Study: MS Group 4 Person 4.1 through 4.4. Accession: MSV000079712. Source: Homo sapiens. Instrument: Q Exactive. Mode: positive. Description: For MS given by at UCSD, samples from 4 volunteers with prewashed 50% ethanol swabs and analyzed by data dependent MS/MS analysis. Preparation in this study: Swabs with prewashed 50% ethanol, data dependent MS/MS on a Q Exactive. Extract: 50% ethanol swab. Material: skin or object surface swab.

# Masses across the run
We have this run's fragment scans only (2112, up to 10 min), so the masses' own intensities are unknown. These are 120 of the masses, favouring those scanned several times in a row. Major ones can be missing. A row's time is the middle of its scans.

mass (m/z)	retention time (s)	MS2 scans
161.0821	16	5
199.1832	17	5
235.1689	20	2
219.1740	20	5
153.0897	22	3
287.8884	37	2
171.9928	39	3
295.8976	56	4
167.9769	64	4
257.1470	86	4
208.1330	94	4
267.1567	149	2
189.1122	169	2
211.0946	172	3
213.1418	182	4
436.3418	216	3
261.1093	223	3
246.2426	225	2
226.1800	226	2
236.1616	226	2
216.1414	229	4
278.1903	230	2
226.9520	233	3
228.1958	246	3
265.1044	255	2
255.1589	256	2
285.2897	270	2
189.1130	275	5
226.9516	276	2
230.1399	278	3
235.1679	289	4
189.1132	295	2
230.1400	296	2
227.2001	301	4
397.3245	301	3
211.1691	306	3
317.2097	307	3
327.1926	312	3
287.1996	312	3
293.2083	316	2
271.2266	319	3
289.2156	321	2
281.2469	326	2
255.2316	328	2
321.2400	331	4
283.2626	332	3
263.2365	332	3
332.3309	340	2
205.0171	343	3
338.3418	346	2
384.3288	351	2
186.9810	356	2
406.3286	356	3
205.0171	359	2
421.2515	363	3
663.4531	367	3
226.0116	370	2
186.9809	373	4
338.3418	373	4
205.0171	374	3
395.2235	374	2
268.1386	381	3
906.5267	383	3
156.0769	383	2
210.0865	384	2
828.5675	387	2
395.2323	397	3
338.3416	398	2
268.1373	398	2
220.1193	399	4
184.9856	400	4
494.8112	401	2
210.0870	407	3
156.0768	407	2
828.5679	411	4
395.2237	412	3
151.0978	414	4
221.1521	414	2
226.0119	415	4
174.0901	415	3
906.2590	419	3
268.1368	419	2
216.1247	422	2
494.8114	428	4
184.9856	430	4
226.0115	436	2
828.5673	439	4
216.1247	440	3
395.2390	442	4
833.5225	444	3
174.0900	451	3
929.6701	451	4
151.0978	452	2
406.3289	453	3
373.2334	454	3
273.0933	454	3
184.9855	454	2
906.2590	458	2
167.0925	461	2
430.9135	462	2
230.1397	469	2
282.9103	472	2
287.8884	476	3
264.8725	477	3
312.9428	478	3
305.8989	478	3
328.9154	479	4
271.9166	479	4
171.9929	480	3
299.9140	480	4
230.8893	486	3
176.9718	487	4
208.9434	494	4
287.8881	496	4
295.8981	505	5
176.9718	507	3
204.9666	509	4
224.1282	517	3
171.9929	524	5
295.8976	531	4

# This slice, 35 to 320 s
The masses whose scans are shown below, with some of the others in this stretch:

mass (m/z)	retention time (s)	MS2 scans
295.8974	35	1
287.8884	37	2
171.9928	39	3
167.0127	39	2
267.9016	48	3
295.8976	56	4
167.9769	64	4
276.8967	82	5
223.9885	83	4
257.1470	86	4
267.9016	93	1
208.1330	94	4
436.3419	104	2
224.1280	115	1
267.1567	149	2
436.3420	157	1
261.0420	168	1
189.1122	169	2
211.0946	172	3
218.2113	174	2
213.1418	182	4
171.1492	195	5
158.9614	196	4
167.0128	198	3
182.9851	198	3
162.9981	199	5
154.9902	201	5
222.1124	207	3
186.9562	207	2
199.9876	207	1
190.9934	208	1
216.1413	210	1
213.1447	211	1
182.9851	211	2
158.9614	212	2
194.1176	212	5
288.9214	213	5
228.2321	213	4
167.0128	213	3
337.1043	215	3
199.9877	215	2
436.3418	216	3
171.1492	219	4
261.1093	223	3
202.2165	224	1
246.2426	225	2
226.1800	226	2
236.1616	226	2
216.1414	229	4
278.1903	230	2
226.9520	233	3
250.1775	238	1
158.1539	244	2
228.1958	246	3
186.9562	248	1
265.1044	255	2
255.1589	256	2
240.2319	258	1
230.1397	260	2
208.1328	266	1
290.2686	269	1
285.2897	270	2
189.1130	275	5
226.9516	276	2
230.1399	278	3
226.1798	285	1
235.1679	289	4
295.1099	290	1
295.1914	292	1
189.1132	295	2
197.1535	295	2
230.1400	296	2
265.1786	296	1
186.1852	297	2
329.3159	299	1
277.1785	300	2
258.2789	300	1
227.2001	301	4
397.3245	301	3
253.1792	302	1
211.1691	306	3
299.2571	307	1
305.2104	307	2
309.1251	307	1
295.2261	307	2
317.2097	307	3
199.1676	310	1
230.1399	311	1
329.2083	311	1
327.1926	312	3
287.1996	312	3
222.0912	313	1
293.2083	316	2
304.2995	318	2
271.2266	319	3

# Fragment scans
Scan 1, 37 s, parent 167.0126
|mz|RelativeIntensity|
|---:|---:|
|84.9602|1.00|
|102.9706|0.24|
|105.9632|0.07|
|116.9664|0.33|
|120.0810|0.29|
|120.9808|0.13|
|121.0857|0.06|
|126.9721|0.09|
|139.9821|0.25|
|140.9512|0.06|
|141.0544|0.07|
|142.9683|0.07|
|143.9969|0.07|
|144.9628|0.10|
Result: Likely inorganic or metal-containing ion. Confidence 0.80.

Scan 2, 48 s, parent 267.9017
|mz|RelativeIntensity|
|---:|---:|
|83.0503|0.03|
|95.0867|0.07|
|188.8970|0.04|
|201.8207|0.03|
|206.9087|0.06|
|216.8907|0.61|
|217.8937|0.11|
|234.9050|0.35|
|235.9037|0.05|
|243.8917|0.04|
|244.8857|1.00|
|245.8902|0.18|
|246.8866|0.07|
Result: Likely inorganic or metal-containing ion. Confidence 0.80.

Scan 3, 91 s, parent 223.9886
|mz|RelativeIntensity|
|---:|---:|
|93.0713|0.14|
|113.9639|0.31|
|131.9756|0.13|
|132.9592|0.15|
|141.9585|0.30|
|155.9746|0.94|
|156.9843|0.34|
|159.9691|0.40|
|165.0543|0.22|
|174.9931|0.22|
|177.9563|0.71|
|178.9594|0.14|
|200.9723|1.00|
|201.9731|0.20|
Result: Likely inorganic or metal-containing ion. Confidence 0.80.

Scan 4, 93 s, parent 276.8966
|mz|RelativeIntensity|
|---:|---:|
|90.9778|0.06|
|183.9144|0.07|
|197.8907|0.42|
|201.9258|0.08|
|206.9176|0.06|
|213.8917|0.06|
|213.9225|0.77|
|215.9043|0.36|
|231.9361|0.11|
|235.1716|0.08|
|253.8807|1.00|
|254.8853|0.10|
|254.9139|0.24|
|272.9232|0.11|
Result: Likely inorganic or metal-containing ion. Confidence 0.80.

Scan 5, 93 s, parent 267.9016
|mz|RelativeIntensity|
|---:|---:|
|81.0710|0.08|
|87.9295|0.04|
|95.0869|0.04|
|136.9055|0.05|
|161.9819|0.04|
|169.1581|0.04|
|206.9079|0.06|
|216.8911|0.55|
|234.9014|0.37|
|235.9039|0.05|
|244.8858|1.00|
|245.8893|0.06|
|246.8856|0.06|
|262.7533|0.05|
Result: Likely inorganic or metal-containing ion. Confidence 0.80.

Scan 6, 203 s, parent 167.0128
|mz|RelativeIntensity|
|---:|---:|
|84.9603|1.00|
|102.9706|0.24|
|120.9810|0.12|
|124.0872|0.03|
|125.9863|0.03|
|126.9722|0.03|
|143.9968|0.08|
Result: Likely inorganic or metal-containing ion. Confidence 0.80.

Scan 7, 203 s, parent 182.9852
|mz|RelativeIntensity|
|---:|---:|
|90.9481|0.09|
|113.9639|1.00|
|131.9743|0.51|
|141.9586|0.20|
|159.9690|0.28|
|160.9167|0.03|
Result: Likely inorganic or metal-containing ion. Confidence 0.80.

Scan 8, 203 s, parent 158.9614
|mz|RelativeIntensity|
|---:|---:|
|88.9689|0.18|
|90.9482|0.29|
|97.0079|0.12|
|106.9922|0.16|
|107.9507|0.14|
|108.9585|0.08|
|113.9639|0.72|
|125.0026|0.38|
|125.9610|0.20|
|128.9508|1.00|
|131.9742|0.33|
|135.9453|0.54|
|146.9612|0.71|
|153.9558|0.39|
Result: Likely salt cluster ion. Confidence 0.80.

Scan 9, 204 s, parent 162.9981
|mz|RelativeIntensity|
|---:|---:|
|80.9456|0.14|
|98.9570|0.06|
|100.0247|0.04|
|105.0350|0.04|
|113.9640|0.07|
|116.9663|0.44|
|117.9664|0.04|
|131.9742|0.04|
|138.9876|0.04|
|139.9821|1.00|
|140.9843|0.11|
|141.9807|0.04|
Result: Likely inorganic or metal-containing ion. Confidence 0.80.

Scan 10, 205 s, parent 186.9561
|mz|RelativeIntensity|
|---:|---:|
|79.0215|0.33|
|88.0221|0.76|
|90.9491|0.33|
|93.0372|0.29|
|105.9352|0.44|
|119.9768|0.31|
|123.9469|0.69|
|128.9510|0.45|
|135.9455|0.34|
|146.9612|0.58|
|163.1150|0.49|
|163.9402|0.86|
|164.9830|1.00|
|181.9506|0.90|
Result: Likely inorganic or metal-containing ion. Confidence 0.80.

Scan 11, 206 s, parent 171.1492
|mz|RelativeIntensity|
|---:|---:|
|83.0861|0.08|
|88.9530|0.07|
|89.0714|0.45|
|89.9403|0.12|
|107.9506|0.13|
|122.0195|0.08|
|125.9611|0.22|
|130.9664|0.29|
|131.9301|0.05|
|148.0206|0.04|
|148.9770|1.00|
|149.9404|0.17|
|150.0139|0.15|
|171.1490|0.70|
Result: Best ion formula, uncertain: C9H19N2O+. The call may need more than this one scan. Much of the strong signal is not assigned to this ion.

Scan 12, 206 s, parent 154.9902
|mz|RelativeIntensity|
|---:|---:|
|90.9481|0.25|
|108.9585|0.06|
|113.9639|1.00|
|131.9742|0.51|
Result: Likely inorganic or metal-containing ion. Confidence 0.80.

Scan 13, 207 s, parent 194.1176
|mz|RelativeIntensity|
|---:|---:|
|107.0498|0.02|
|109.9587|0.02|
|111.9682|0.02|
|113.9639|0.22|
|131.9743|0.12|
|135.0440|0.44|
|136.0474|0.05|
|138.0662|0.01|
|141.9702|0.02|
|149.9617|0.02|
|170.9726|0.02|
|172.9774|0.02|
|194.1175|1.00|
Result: Best ion formula, uncertain: C11H16NO2+. Confidence 0.85.
Fragment ions:
- 107.0498 C7H7O+
- 135.0440 C8H7O2+
- 194.1175 C11H16NO2+ (precursor)
Ranked candidates for C11H16NO2 [M]+:
- 0.12 (4-carboxyphenyl)methyl-trimethylazanium, C[N+](C)(C)Cc1ccc(C(=O)O)cc1
- 0.88 not listed

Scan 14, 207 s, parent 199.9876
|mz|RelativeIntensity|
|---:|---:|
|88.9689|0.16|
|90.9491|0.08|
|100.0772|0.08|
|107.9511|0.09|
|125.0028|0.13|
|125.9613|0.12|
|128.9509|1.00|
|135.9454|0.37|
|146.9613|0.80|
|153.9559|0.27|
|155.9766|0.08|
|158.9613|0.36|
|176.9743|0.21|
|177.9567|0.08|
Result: Likely inorganic or metal-containing ion. Confidence 0.80.

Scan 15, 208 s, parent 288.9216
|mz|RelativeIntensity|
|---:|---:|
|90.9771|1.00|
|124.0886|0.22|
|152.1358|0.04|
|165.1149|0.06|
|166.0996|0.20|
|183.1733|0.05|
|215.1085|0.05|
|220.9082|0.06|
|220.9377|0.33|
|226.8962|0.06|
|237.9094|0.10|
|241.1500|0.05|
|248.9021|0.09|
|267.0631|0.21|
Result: Likely inorganic or metal-containing ion. Confidence 0.80.

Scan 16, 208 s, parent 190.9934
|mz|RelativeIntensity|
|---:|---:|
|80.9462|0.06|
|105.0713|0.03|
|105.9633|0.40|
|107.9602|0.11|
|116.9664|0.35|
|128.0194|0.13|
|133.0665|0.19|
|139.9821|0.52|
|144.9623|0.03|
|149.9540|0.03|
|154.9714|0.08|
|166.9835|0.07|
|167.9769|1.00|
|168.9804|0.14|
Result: Likely inorganic or metal-containing ion. Confidence 0.80.

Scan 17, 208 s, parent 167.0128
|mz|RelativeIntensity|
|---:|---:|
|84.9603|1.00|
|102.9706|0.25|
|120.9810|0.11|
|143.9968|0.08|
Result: Likely inorganic or metal-containing ion. Confidence 0.80.

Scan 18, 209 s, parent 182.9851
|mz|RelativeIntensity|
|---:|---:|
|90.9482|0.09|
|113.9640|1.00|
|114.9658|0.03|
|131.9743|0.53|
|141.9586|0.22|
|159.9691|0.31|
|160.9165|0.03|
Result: Likely inorganic or metal-containing ion. Confidence 0.80.

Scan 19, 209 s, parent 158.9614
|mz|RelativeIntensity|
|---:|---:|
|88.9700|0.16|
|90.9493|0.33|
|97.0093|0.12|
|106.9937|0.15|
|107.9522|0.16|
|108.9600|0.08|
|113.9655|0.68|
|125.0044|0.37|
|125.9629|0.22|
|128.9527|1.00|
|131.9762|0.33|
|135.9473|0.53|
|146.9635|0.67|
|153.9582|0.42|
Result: Likely salt cluster ion. Confidence 0.80.

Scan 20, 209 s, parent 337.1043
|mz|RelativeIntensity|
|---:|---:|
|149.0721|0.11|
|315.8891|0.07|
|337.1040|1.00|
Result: Likely formula C16H12N6O3 ([M+H]+, ion C16H13N6O3+). A better scan would help confirm this. Confidence 0.76.
Fragment ions:
- 149.0721 C8H9N2O+
- 337.1040 C16H13N6O3+ (precursor)
Ranked candidates for C16H12N6O3 [M+H]+:
- 0.15 O=[N+]([O-])c1ccc2c(c1)C(c1ccccn1)=NCc1nnc(CO)n1-2 (in silico)
- 0.85 not listed

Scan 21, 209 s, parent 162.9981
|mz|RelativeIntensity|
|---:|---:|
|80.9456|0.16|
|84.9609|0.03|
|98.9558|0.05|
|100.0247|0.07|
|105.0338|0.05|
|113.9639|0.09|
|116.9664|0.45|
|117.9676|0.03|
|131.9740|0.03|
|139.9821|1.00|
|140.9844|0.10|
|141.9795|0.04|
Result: Likely inorganic or metal-containing ion. Confidence 0.80.

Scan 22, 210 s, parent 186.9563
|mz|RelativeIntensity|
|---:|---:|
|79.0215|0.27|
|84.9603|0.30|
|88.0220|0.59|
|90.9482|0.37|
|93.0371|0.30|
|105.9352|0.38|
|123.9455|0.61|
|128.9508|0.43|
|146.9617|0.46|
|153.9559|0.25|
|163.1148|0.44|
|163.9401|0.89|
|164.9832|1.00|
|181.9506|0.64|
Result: Likely inorganic or metal-containing ion. Confidence 0.80.

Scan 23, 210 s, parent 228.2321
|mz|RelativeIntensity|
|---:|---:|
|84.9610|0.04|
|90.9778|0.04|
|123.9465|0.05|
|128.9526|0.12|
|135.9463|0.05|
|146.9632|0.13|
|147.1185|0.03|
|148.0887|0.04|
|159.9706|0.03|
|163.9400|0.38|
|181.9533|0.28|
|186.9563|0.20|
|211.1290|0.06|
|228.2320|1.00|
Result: Likely inorganic or metal-containing ion. Confidence 0.80.

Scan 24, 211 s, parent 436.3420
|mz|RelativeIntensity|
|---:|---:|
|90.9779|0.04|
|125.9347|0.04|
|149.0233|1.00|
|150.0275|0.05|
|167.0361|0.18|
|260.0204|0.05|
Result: Best ion formula, uncertain: C26H46NO4+. A better scan would help confirm this. Confidence 0.84.
Fragment ions:
- 149.0233 C8H5O3+
Ranked candidates for C26H42O4 [M+NH4]+:
- 0.10 Dinonyl phthalate, CCCCCCCCCOC(=O)c1ccccc1C(=O)OCCCCCCCCC
- 0.05 2-octadecoxycarbonylbenzoic acid, CCCCCCCCCCCCCCCCCCOC(=O)c1ccccc1C(=O)O
- 0.04 Octyl decyl phthalate, CCCCCCCCCCOC(=O)c1ccccc1C(=O)OCCCCCCCC
- 0.03 bis(2-ethylheptyl) benzene-1,2-dicarboxylate, CCCCCC(CC)COC(=O)c1ccccc1C(=O)OCC(CC)CCCCC
- 0.78 not listed

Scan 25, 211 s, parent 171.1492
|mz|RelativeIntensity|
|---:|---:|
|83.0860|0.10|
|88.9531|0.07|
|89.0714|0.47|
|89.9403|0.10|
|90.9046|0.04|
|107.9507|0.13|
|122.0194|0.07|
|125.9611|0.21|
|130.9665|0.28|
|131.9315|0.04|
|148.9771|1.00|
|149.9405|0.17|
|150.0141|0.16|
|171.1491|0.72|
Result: Best ion formula, uncertain: C9H19N2O+. The call may need more than this one scan. Much of the strong signal is not assigned to this ion.

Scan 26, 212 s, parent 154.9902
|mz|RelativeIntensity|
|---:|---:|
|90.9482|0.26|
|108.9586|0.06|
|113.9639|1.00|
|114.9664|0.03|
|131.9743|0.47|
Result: Likely inorganic or metal-containing ion. Confidence 0.80.

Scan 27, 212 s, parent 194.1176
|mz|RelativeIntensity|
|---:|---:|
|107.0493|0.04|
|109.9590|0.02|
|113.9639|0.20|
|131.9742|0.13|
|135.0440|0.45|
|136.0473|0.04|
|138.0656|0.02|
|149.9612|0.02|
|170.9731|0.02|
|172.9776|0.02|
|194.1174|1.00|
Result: Best ion formula, uncertain: C11H16NO2+. Confidence 0.85.
Fragment ions:
- 107.0493 C7H7O+
- 135.0440 C8H7O2+
- 194.1174 C11H16NO2+ (precursor)
Ranked candidates for C11H16NO2 [M]+:
- 0.12 (4-carboxyphenyl)methyl-trimethylazanium, C[N+](C)(C)Cc1ccc(C(=O)O)cc1
- 0.88 not listed

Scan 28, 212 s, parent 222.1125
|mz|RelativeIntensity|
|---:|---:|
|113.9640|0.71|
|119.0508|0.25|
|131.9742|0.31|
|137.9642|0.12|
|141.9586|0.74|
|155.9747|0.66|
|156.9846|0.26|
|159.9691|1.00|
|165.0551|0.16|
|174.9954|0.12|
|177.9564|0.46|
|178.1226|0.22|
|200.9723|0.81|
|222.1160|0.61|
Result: Losses from the precursor: CO2 to 178.1226. No confident formula. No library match.

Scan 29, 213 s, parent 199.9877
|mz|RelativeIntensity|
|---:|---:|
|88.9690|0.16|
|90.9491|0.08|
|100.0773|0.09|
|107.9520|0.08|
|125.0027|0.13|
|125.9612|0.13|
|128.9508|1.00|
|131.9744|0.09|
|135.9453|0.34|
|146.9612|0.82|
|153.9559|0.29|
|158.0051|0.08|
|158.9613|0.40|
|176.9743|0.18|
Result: Likely inorganic or metal-containing ion. Confidence 0.80.

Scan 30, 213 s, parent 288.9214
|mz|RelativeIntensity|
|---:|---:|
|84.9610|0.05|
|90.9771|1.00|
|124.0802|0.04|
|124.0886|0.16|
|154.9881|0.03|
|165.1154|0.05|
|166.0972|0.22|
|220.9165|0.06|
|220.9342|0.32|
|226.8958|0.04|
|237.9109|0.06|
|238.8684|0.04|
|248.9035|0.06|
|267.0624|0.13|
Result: Likely inorganic or metal-containing ion. Confidence 0.80.

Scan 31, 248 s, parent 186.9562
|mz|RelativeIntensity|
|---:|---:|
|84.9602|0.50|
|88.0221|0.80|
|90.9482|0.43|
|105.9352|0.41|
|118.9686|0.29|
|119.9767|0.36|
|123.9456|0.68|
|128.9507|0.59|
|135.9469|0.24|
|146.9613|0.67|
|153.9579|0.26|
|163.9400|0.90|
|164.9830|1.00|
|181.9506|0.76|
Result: Likely inorganic or metal-containing ion. Confidence 0.80.

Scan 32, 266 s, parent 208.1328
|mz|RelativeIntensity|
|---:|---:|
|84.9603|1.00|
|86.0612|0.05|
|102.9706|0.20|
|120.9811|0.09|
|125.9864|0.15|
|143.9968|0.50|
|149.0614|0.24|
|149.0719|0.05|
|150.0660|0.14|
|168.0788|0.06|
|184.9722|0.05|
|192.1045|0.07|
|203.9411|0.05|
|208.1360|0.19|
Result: Best ion formula, uncertain: C12H18NO2+. Much of the strong signal is not assigned to this ion.

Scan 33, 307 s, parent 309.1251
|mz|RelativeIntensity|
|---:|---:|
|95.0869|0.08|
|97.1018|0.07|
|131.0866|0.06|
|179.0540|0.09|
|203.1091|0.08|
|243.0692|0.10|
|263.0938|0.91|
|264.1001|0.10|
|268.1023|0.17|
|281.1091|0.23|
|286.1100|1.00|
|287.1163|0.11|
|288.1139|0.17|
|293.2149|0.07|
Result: By mass alone: 131.0866 C10H11+, 97.1018 C7H13+. No confident formula. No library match.

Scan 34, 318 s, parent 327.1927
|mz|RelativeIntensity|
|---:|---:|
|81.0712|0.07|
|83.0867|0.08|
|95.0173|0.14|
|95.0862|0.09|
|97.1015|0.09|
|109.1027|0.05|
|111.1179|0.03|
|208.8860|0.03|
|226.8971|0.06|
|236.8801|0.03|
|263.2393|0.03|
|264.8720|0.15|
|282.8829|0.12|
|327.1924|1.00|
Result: Composition C19H28NaO3+; not identified further. Another ion of the same compound would help confirm this.

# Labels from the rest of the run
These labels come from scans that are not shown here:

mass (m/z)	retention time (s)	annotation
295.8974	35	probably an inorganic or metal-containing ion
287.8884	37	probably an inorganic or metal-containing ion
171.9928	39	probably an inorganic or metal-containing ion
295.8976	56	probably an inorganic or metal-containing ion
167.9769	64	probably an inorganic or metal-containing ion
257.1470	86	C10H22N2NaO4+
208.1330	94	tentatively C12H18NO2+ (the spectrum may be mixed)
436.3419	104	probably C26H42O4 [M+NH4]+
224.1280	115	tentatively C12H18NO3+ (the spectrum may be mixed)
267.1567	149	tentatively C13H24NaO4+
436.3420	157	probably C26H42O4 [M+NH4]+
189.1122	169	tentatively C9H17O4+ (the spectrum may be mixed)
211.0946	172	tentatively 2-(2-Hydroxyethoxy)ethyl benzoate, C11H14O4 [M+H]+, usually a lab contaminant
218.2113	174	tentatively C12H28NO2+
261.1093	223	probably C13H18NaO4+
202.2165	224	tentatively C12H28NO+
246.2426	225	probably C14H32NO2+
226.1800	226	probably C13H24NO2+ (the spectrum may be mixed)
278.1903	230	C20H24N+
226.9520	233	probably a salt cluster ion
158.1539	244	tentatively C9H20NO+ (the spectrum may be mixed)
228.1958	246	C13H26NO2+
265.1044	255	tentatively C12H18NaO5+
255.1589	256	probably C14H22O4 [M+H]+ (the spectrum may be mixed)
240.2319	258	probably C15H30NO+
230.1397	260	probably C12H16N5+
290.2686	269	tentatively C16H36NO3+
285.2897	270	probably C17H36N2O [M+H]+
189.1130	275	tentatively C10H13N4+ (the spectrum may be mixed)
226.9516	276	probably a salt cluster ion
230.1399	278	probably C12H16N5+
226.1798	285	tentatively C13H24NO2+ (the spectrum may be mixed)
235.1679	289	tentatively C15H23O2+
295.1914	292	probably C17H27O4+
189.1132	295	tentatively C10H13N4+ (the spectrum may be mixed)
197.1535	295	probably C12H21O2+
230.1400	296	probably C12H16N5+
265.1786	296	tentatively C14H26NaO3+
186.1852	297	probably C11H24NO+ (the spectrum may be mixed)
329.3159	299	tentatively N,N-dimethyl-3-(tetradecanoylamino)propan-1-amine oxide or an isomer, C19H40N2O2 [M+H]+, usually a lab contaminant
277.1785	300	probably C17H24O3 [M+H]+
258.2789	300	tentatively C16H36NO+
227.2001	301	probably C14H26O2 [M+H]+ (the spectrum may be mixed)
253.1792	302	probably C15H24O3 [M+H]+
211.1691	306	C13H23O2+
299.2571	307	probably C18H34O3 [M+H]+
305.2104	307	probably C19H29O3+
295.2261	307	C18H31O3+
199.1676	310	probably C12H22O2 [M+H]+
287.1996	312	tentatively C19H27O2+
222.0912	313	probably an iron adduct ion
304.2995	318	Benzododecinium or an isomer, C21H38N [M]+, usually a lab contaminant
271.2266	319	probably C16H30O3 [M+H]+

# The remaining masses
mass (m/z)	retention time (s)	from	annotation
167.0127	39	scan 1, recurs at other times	probably an inorganic or metal-containing ion (perhaps background, or a peak's tail)
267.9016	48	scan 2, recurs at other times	probably an inorganic or metal-containing ion (perhaps background, or a peak's tail)
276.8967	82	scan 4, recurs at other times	probably an inorganic or metal-containing ion (perhaps background, or a peak's tail)
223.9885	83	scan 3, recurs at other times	probably an inorganic or metal-containing ion (perhaps background, or a peak's tail)
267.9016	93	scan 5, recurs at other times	probably an inorganic or metal-containing ion (perhaps background, or a peak's tail)
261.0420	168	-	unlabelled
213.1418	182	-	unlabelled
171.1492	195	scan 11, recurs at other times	tentatively C9H19N2O+ (the spectrum may be mixed) (perhaps background, or a peak's tail)
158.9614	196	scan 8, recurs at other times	probably a salt cluster ion (perhaps background, or a peak's tail)
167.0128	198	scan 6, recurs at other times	probably an inorganic or metal-containing ion (perhaps background, or a peak's tail)
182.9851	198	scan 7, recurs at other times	probably an inorganic or metal-containing ion (perhaps background, or a peak's tail)
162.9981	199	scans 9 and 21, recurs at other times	probably an inorganic or metal-containing ion (perhaps background, or a peak's tail)
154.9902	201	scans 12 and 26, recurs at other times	probably an inorganic or metal-containing ion (perhaps background, or a peak's tail)
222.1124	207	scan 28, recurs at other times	unlabelled (perhaps background, or a peak's tail)
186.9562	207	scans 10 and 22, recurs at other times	probably an inorganic or metal-containing ion (perhaps background, or a peak's tail)
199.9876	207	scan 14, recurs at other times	probably an inorganic or metal-containing ion (perhaps background, or a peak's tail)
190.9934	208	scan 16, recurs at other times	probably an inorganic or metal-containing ion (perhaps background, or a peak's tail)
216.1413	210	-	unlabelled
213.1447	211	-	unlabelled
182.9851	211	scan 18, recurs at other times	probably an inorganic or metal-containing ion (perhaps background, or a peak's tail)
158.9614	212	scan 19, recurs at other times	probably a salt cluster ion (perhaps background, or a peak's tail)
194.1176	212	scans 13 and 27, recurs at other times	tentatively C11H16NO2+ (perhaps background, or a peak's tail)
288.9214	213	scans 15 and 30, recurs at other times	probably an inorganic or metal-containing ion (perhaps background, or a peak's tail)
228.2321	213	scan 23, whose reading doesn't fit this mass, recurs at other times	unlabelled (perhaps background, or a peak's tail)
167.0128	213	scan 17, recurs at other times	probably an inorganic or metal-containing ion (perhaps background, or a peak's tail)
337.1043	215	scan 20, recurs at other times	probably C16H12N6O3 [M+H]+ (perhaps background, or a peak's tail)
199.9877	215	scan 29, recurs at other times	probably an inorganic or metal-containing ion (perhaps background, or a peak's tail)
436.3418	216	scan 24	tentatively C26H46NO4+
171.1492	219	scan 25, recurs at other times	tentatively C9H19N2O+ (the spectrum may be mixed) (perhaps background, or a peak's tail)
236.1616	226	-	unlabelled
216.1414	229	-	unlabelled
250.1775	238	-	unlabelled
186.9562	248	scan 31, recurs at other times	probably an inorganic or metal-containing ion (perhaps background, or a peak's tail)
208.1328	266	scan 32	tentatively C12H18NO2+ (the spectrum may be mixed)
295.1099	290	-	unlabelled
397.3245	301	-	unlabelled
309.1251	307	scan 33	unlabelled
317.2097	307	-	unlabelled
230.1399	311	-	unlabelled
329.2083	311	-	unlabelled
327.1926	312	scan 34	probably C19H28NaO3+
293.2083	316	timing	probably [M+Na]+ of the molecule that gives 271.2266 (C16H30O3)

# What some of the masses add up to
- At 319 s, 2 masses probably come from one molecule, C16H30O3: 271.2266 [M+H]+ and 293.2083 [M+Na]+.